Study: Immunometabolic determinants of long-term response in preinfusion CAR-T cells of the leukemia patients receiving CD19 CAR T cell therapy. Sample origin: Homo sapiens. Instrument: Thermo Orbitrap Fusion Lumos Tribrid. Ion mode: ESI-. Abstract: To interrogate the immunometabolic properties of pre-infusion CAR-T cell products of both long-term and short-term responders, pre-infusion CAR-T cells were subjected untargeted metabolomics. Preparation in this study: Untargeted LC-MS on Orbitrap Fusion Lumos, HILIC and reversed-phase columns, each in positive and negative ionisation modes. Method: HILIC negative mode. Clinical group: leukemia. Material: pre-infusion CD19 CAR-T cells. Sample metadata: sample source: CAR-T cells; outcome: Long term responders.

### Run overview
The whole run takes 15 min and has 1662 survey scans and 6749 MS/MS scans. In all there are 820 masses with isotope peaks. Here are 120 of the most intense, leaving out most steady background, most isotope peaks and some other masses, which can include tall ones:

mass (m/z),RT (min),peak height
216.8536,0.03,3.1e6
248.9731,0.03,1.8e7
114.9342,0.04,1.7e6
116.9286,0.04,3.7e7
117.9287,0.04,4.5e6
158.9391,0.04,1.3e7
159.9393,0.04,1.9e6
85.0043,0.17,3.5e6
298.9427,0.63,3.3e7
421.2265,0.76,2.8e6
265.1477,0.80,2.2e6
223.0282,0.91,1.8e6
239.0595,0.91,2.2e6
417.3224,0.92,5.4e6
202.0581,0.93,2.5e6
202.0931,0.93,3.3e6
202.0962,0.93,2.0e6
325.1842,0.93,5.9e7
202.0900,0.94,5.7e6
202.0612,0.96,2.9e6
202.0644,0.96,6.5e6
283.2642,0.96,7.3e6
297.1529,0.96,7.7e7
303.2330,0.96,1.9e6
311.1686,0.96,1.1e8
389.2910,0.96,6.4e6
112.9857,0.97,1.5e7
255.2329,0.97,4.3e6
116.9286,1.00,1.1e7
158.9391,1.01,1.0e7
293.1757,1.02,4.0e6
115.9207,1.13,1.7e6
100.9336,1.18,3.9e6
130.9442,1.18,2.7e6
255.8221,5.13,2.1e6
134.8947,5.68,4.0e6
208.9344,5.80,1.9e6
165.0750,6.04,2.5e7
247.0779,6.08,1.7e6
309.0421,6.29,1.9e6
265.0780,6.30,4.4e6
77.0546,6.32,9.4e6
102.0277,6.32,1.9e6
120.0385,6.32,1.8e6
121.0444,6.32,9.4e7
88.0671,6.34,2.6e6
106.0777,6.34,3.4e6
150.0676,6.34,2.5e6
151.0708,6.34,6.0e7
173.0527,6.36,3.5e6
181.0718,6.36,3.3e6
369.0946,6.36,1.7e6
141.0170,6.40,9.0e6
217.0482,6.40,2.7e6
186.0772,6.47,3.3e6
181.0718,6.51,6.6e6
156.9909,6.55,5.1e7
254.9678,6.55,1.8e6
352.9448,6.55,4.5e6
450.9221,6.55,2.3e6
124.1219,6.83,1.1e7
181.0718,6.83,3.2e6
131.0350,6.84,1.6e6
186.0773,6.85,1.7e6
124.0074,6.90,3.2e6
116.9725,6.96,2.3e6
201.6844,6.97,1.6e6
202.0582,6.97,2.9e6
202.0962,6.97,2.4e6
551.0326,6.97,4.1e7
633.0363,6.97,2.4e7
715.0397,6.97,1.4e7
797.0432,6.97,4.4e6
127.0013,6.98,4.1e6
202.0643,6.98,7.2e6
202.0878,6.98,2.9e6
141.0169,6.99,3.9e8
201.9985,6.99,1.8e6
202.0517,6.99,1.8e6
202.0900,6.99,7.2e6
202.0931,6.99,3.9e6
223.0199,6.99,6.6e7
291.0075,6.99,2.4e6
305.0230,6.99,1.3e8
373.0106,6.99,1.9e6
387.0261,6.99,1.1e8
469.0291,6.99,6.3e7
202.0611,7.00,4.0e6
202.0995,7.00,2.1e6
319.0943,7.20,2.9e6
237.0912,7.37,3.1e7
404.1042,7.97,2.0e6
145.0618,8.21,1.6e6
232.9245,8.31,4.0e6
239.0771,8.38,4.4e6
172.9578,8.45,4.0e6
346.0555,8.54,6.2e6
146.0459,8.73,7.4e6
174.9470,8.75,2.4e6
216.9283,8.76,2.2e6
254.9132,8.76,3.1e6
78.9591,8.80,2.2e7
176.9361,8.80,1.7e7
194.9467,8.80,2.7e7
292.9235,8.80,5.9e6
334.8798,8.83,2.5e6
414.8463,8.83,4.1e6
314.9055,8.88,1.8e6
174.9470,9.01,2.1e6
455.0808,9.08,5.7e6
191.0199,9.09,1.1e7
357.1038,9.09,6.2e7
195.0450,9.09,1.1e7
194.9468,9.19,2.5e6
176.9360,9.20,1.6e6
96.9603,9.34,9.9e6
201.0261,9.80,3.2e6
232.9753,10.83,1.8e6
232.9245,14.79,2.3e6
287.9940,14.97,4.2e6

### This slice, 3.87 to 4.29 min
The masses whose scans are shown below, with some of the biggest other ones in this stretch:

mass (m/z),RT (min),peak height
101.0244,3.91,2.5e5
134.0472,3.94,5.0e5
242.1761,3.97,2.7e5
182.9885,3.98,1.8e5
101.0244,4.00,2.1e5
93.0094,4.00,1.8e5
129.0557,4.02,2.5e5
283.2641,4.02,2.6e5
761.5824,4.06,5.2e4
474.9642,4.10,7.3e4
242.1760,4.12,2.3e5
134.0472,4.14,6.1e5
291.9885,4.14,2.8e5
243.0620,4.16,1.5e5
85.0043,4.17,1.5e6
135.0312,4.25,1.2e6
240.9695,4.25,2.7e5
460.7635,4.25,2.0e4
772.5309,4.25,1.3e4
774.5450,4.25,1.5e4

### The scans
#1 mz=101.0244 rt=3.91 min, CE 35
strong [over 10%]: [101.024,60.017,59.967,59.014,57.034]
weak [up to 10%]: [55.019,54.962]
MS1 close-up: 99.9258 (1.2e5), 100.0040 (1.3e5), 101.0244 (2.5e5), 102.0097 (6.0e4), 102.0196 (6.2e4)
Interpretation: Composition C4H5O3-; not identified further. Estimated probability 1.00.
Fragment ions:
101.024: C4H5O3- (precursor)
59.014: C2H3O2- loss of C2H2O
57.034: C3H5O- loss of CO2
55.019: C3H3O- loss of CH2O2

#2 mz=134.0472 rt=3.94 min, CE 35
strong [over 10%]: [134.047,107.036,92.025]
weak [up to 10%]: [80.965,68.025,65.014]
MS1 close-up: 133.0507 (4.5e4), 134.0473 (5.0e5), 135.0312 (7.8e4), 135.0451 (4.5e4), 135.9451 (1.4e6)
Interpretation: C5H5N5, seen as [M-H]-; assigned to Adenine, Nc1nc[nH]c2ncnc1-2. Estimated probability 0.95.
Structure candidates for C5H5N5 [M-H]-, most likely first:
Adenine, Nc1nc[nH]c2ncnc1-2 95%
other 5%
Fragment ions:
134.047: C5H4N5- (precursor)
107.036: C4H3N4- loss of HCN
92.025: C4H2N3- loss of CH2N2
65.014: C3HN2- loss of C2H3N3

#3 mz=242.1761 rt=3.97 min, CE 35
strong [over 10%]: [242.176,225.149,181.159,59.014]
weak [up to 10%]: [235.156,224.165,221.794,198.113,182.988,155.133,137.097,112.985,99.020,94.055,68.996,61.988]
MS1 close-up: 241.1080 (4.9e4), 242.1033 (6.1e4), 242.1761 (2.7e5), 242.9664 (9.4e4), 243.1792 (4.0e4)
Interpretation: Ion C13H24NO3-, likely [M-H]- of C13H25NO3; structure open. Estimated probability 0.74.
Structure candidates for C13H25NO3 [M-H]-, most likely first:
13-amino-13-oxotridecanoic acid, NC(=O)CCCCCCCCCCCC(=O)O (in silico) 7%
2-amino-4-oxotridecanoic acid, CCCCCCCCCC(=O)CC(N)C(=O)O 4%
other 89%
Fragment ions:
242.176: C13H24NO3- (precursor)
225.149: C13H21O3- loss of NH3
224.165: C13H22NO2- loss of H2O
198.113: C10H16NO3- loss of C3H8
181.159: C12H21O- loss of CH3NO2
137.097: C9H13O-
59.014: C2H3O2-

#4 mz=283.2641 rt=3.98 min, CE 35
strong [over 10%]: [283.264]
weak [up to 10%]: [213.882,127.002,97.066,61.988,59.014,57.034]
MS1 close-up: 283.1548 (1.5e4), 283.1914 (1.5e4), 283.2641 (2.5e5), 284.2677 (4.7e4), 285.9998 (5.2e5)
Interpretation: Composition C18H35O2-; not identified further. Estimated probability 1.00.
Fragment ions:
283.264: C18H35O2- (precursor)
97.066: C6H9O-
59.014: C2H3O2-
57.034: C3H5O-

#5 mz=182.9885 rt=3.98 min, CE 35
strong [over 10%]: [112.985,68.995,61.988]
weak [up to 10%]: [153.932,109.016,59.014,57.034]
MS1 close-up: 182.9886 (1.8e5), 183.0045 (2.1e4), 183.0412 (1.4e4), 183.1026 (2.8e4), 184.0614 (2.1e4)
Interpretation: Composition C3HF6O2-; not identified further. Estimated probability 0.99.
Fragment ions:
112.985: C2F3O2- loss of CHF3
68.995: CF3-

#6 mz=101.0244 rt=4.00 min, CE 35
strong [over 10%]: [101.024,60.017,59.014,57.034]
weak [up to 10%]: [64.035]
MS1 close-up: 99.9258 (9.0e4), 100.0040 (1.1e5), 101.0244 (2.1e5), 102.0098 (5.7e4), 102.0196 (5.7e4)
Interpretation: Composition C4H5O3-; not identified further. Estimated probability 1.00.
Fragment ions:
101.024: C4H5O3- (precursor)
59.014: C2H3O2- loss of C2H2O
57.034: C3H5O- loss of CO2

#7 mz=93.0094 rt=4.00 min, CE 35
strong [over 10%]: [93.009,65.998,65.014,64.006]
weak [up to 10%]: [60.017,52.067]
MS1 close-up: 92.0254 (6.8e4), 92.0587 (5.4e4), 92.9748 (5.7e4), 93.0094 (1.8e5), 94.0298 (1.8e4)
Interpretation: Tentatively 2-(hydroxymethylidene)propanedinitrile, N#CC(C#N)=CO (C4H2N2O, [M-H]-). Estimated probability 0.52.
Structure candidates for C4H2N2O [M-H]-, most likely first:
2-(hydroxymethylidene)propanedinitrile, N#CC(C#N)=CO 52%
other 48%
Fragment ions:
93.009: C4HN2O- (precursor)
65.998: C3NO- loss of HCN
65.014: C3HN2- loss of CO
64.006: C3N2-•

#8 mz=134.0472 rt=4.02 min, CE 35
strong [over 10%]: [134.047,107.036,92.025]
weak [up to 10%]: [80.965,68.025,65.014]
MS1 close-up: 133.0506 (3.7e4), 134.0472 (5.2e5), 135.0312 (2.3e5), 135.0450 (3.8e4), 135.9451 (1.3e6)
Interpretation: C5H5N5, seen as [M-H]-; assigned to Adenine, Nc1nc[nH]c2ncnc1-2. Estimated probability 0.95.
Structure candidates for C5H5N5 [M-H]-, most likely first:
Adenine, Nc1nc[nH]c2ncnc1-2 95%
other 5%
Fragment ions:
134.047: C5H4N5- (precursor)
107.036: C4H3N4- loss of HCN
92.025: C4H2N3- loss of CH2N2
65.014: C3HN2- loss of C2H3N3

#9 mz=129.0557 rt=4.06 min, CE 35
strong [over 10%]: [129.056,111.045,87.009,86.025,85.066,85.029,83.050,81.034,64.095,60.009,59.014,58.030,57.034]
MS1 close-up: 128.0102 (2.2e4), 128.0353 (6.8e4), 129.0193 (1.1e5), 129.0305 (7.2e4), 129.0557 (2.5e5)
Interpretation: Composition C6H9O3-; not identified further. Estimated probability 1.00.
Fragment ions:
129.056: C6H9O3- (precursor)
111.045: C6H7O2- loss of H2O
87.009: C3H3O3- loss of C3H6
85.066: C5H9O- loss of CO2
85.029: C4H5O2- loss of C2H4O
83.050: C5H7O- loss of CH2O2
81.034: C5H5O- loss of CH4O2
59.014: C2H3O2- loss of C4H6O
57.034: C3H5O- loss of C3H4O2

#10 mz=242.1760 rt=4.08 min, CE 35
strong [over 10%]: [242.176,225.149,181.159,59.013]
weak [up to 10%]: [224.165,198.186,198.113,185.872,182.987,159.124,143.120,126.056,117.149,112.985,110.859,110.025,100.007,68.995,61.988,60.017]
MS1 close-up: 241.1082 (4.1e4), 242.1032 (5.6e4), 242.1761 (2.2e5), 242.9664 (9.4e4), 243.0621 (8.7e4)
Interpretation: Composition C13H24NO3-; not identified further. Estimated probability 0.97.
Fragment ions:
242.176: C13H24NO3- (precursor)
225.149: C13H21O3- loss of NH3
224.165: C13H22NO2- loss of H2O
198.186: C12H24NO- loss of CO2
198.113: C10H16NO3- loss of C3H8
181.159: C12H21O- loss of CH3NO2
126.056: C6H8NO2-
110.025: C5H4NO2-
59.013: C2H3O2-

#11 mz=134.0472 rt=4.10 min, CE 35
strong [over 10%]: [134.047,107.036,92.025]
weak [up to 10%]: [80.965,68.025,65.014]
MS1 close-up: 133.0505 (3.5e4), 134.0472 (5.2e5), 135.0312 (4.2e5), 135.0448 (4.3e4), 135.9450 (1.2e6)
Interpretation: [M-H]- of Adenine (C5H5N5); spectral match. Nc1ncnc2[nH]cnc12.
Fragment ions:
134.047: C5H4N5- (precursor)
107.036: C4H3N4- loss of HCN
92.025: C4H2N3- loss of CH2N2
65.014: C3HN2- loss of C2H3N3

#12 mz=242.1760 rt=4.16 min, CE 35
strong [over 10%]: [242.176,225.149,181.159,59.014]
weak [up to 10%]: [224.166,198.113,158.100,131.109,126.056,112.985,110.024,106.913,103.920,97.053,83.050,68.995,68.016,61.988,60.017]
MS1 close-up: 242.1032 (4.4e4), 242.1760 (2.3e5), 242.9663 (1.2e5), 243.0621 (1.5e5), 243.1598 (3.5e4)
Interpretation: Ion C13H24NO3-, likely [M-H]- of C13H25NO3; structure open. Estimated probability 0.74.
Structure candidates for C13H25NO3 [M-H]-, most likely first:
13-amino-13-oxotridecanoic acid, NC(=O)CCCCCCCCCCCC(=O)O (in silico) 7%
2-amino-4-oxotridecanoic acid, CCCCCCCCCC(=O)CC(N)C(=O)O 4%
other 89%
Fragment ions:
242.176: C13H24NO3- (precursor)
225.149: C13H21O3- loss of NH3
224.166: C13H22NO2- loss of H2O
198.113: C10H16NO3- loss of C3H8
181.159: C12H21O- loss of CH3NO2
126.056: C6H8NO2-
110.024: C5H4NO2-
83.050: C5H7O-
59.014: C2H3O2-

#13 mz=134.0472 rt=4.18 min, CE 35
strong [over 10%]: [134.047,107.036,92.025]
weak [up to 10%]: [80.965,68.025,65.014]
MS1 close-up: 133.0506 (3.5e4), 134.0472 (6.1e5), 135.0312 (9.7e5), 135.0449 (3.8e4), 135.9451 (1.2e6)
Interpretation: C5H5N5, seen as [M-H]-; assigned to Adenine, Nc1nc[nH]c2ncnc1-2. Estimated probability 0.95.
Structure candidates for C5H5N5 [M-H]-, most likely first:
Adenine, Nc1nc[nH]c2ncnc1-2 95%
other 5%
Fragment ions:
134.047: C5H4N5- (precursor)
107.036: C4H3N4- loss of HCN
92.025: C4H2N3- loss of CH2N2
65.014: C3HN2- loss of C2H3N3

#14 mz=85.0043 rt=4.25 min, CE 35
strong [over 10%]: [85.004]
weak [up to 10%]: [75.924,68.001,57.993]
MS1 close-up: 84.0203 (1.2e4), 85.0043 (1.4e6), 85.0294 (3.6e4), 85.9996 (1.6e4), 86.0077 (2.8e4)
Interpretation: Ion C2HN2O2-, likely [M-H]- of C2H2N2O2; structure open. Estimated probability 0.90.
Structure candidates for C2H2N2O2 [M-H]-, most likely first:
1-cyano-N-hydroxyformamide, N#CC(=O)NO 25%
other 75%
Fragment ions:
85.004: C2HN2O2- (precursor)
68.001: C2N2O-•
57.993: CNO2- loss of HCN

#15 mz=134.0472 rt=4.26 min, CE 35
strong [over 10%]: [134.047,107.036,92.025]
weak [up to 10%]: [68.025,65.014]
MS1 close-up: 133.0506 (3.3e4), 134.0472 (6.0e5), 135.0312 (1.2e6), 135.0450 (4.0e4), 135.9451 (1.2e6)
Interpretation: C5H5N5, seen as [M-H]-; assigned to Adenine, Nc1nc[nH]c2ncnc1-2. Estimated probability 0.95.
Structure candidates for C5H5N5 [M-H]-, most likely first:
Adenine, Nc1nc[nH]c2ncnc1-2 95%
other 5%
Fragment ions:
134.047: C5H4N5- (precursor)
107.036: C4H3N4- loss of HCN
92.025: C4H2N3- loss of CH2N2
65.014: C3HN2- loss of C2H3N3

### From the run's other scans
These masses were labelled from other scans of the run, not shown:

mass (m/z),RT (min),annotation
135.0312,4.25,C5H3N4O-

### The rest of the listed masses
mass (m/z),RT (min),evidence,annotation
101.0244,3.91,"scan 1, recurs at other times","C4H5O3- (perhaps background, or a peak's tail)"
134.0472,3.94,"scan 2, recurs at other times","Adenine, C5H5N5 [M-H]- (perhaps background, or a peak's tail)"
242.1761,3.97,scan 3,probably C13H25NO3 [M-H]-
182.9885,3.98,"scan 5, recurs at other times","C3HF6O2- (perhaps background, or a peak's tail)"
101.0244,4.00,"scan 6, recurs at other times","C4H5O3- (perhaps background, or a peak's tail)"
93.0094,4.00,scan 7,"tentatively 2-(hydroxymethylidene)propanedinitrile, C4H2N2O [M-H]-"
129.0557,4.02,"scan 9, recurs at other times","C6H9O3- (perhaps background, or a peak's tail)"
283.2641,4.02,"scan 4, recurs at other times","C18H35O2- (perhaps background, or a peak's tail)"
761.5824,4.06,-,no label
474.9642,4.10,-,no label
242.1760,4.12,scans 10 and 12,probably C13H25NO3 [M-H]-
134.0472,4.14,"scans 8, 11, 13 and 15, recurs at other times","Adenine, C5H5N5 [M-H]- (perhaps background, or a peak's tail)"
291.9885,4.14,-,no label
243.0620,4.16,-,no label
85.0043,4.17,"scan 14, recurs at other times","probably C2H2N2O2 [M-H]- (perhaps background, or a peak's tail)"
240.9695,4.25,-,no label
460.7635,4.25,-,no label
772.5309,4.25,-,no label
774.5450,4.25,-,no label